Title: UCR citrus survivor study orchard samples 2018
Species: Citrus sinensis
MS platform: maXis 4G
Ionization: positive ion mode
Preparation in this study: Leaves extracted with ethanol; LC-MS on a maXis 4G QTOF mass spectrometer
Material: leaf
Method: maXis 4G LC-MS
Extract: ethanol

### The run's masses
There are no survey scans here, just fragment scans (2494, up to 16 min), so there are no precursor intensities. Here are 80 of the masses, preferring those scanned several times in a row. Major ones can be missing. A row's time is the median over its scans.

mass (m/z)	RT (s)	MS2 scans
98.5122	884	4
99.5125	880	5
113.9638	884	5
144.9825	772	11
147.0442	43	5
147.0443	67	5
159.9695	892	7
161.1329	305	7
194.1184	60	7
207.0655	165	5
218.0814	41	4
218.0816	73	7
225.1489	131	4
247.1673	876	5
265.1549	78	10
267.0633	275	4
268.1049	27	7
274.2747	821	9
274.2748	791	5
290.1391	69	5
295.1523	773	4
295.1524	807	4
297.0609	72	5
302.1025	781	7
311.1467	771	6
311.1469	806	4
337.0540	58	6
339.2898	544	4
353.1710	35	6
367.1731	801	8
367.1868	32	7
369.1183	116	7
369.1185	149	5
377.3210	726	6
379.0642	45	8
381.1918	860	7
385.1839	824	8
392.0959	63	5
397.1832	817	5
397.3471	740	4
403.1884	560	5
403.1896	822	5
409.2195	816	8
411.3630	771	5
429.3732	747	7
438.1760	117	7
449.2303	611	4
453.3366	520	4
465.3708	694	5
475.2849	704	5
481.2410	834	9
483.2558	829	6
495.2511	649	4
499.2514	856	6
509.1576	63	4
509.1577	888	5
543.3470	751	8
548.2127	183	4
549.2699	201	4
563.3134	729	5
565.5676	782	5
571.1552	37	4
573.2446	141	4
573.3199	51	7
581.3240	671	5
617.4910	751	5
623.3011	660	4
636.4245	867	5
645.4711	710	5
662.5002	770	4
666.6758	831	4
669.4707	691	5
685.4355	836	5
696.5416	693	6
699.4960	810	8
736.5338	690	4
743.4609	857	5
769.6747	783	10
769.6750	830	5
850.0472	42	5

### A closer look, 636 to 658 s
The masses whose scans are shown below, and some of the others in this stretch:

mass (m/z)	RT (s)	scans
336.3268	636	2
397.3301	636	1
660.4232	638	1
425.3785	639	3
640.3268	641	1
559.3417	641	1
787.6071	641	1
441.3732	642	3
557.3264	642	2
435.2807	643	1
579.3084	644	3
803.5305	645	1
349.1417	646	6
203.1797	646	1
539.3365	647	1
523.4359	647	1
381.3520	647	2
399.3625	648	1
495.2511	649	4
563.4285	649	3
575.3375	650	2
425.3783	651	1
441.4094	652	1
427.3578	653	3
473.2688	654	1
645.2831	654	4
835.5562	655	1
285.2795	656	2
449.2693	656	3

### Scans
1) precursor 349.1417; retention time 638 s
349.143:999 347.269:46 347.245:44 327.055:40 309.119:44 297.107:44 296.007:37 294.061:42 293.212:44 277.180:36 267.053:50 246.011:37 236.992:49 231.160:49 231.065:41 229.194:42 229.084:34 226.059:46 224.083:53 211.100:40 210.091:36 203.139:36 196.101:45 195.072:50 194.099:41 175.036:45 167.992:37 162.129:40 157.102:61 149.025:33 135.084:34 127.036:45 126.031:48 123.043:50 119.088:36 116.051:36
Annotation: Ion formula probably C20H22NaO4+.

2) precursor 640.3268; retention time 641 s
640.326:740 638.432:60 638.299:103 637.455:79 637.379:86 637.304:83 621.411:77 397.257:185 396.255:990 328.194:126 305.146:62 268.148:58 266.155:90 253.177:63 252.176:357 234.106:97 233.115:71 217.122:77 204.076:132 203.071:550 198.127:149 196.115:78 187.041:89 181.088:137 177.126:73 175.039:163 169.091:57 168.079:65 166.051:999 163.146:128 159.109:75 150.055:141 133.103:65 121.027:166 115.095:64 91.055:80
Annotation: Ion formula probably C39H46NO7+. Another ion of the same compound would help confirm this.
Peaks: 91.055: C7H7+ | 150.055: C8H8NO2+ | 175.039: C10H7O3+ | 181.088: C13H11N+• | 198.127: C14H16N+ | 203.071: C12H11O3+ | 217.122: C14H17O2+ | 252.176: C18H22N+ | 266.155: C18H20NO+ | 396.255: C25H34NO3+ | 640.326: C39H46NO7+ precursor

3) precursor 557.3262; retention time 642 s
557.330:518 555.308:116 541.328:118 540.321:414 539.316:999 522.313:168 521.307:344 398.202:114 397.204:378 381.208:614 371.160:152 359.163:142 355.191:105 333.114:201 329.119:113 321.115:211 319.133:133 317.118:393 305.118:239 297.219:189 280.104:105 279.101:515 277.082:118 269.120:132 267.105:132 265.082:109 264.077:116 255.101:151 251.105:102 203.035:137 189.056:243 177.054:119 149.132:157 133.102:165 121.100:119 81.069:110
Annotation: Precursor loses H2O to 539.316. Small ions: 149.132 C11H17+, 133.102 C10H13+. No confident formula. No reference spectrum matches.

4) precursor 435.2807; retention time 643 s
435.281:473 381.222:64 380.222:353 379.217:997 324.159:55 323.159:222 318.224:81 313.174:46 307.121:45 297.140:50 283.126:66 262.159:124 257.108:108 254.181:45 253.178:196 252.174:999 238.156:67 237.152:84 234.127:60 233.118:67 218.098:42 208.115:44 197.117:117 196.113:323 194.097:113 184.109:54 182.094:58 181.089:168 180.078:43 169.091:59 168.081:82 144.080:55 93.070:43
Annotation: Ion formula probably C31H35N2+. A better scan would help confirm this.
Peaks: 93.070: C7H9+ | 144.080: C10H10N+ | 168.081: C12H10N+ | 181.089: C13H11N+• | 194.097: C14H12N+ | 196.113: C14H14N+ | 252.174: C18H22N+ (loss of C13H13N) | 257.108: C18H13N2+ (loss of C13H22) | 262.159: C19H20N+ (loss of C12H15N) | 297.140: C21H17N2+ (loss of C10H18) | 379.217: C27H27N2+ (loss of C4H8) | 435.281: C31H35N2+ precursor

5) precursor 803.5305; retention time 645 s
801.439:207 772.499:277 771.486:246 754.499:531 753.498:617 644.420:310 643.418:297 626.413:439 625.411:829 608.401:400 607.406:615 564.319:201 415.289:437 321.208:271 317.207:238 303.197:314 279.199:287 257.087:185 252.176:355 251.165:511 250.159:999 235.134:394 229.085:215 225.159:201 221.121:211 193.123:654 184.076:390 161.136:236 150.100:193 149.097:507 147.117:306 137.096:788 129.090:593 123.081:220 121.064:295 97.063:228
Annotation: Small ions: 149.097 C10H13O+, 147.117 C11H15+, 137.096 C9H13O+, 123.081 C8H11O+. No confident formula. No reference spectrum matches.

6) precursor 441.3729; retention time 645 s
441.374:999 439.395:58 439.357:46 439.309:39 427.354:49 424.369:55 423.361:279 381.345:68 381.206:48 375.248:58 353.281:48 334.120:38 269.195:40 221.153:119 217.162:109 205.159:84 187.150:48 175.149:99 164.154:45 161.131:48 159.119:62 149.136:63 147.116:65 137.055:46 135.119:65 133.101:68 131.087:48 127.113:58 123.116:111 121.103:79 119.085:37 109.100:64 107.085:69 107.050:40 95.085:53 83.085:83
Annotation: C30H49O2+; most likely C30H48O2 as [M+H]+. No structure assigned.

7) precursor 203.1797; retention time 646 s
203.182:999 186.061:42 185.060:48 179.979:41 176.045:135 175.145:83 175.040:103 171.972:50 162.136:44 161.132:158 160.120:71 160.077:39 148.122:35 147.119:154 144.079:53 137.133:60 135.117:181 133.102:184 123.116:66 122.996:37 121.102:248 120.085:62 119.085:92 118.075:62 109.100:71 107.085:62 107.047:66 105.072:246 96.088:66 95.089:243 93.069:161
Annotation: Precursor loses C3H6 to 161.132, C5H8 to 135.117. Small ions: 161.132 C12H17+, 137.133 C10H17+, 135.117 C10H15+, 121.102 C9H13+, 119.085 C9H11+, 93.069 C7H9+. No confident formula. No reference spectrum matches.

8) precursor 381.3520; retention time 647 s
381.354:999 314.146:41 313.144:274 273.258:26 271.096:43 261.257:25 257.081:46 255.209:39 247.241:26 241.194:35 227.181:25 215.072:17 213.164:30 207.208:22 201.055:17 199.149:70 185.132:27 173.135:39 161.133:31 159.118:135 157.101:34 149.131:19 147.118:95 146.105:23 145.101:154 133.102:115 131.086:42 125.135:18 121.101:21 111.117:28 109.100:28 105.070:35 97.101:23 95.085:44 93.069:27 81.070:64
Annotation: Ion formula probably C28H45+. A better scan would help confirm this.
Peaks: 81.070: C6H9+ | 93.069: C7H9+ | 95.085: C7H11+ | 97.101: C7H13+ | 105.070: C8H9+ | 111.117: C8H15+ | 121.101: C9H13+ | 131.086: C10H11+ | 133.102: C10H13+ | 145.101: C11H13+ | 157.101: C12H13+ | 159.118: C12H15+ | 161.133: C12H17+ | 185.132: C14H17+ (loss of C14H28) | 199.149: C15H19+ (loss of C13H26) | 213.164: C16H21+ (loss of C12H24) | 247.241: C18H31+ (loss of C10H14) | 273.258: C20H33+ (loss of C8H12) | 381.354: C28H45+ precursor

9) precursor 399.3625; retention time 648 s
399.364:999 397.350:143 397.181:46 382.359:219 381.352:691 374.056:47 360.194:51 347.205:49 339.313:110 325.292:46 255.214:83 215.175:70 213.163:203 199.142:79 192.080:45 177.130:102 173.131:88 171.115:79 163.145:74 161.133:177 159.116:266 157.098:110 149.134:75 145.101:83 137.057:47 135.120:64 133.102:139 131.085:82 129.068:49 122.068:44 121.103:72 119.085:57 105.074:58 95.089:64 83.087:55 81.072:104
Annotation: Composition C28H47O+; not identified further.

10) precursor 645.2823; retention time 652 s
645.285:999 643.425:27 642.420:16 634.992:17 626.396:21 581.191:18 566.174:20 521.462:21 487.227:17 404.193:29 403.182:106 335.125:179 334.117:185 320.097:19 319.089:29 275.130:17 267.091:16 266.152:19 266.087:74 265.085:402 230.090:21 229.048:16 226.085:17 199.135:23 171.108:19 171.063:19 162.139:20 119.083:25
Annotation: Composition C39H42NaO7+; not identified further. Another ion of the same compound would help confirm this.

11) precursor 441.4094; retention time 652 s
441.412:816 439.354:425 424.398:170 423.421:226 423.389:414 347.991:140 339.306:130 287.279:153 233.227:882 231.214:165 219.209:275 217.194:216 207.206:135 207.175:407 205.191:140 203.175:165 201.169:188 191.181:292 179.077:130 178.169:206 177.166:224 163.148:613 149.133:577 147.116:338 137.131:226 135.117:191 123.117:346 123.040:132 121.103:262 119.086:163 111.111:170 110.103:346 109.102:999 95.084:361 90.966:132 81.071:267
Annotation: Composition C31H53O+; not identified further.

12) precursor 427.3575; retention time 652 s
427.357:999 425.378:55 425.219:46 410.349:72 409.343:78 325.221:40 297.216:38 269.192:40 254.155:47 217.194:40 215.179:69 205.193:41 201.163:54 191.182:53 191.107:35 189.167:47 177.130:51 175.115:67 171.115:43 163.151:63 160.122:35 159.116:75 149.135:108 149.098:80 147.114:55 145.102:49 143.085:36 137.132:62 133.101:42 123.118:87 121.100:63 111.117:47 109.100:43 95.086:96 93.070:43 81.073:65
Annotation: Composition C29H47O2+; not identified further.

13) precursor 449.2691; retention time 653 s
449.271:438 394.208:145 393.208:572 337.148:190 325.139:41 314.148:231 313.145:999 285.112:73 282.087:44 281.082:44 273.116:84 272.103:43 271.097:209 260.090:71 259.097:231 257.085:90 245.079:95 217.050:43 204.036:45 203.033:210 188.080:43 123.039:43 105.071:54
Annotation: Ion formula probably C29H37O4+. A better scan would help confirm this.

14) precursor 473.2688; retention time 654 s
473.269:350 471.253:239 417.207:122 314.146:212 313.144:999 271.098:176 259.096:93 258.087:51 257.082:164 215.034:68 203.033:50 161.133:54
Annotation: Precursor loses C4H8 to 417.207. Small ions: 161.133 C12H17+. No confident formula. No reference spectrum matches.

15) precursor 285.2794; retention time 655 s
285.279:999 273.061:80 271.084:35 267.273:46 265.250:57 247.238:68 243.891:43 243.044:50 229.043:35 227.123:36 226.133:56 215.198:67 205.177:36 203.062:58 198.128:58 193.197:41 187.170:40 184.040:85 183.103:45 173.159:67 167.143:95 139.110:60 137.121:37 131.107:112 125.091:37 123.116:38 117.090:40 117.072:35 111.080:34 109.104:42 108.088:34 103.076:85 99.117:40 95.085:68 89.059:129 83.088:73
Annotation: Ion formula probably C18H37O2+.

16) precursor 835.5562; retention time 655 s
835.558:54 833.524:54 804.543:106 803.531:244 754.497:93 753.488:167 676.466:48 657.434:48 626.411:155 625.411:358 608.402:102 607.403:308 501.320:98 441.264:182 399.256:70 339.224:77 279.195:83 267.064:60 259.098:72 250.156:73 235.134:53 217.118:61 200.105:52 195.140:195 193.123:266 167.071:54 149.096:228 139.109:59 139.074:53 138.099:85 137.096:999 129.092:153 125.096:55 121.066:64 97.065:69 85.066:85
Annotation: Ion formula probably C47H79O12+.
Peaks: 85.066: C5H9O+ | 97.065: C6H9O+ | 125.096: C8H13O+ | 129.092: C7H13O2+ | 137.096: C9H13O+ | 149.096: C10H13O+ | 167.071: C9H11O3+ | 193.123: C12H17O2+ | 235.134: C14H19O3+ | 441.264: C27H37O5+ | 501.320: C30H45O6+ | 803.531: C46H75O11+ (loss of CH4O) | 835.558: C47H79O12+ precursor

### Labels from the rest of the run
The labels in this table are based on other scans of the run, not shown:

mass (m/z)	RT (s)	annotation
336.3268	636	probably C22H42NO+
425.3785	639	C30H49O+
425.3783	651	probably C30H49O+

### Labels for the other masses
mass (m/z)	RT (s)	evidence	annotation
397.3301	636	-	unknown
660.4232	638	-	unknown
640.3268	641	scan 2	tentatively C39H46NO7+
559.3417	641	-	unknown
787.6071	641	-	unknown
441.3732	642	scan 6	probably C30H48O2 [M+H]+
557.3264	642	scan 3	unknown
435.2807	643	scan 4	tentatively C31H35N2+
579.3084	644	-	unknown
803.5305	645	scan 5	unknown
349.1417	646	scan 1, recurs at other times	tentatively C20H22NaO4+ (perhaps background, or a peak's tail)
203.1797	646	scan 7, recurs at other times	unknown (perhaps background, or a peak's tail)
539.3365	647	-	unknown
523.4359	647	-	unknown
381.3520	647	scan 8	tentatively C28H45+
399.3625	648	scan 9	probably C28H47O+
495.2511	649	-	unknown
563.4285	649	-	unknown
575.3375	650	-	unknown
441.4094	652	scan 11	probably C31H53O+
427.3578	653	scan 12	probably C29H47O2+
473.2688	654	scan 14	unknown
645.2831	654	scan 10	probably C39H42NaO7+
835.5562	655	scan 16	tentatively C47H79O12+
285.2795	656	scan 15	tentatively C18H37O2+
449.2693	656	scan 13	tentatively C29H37O4+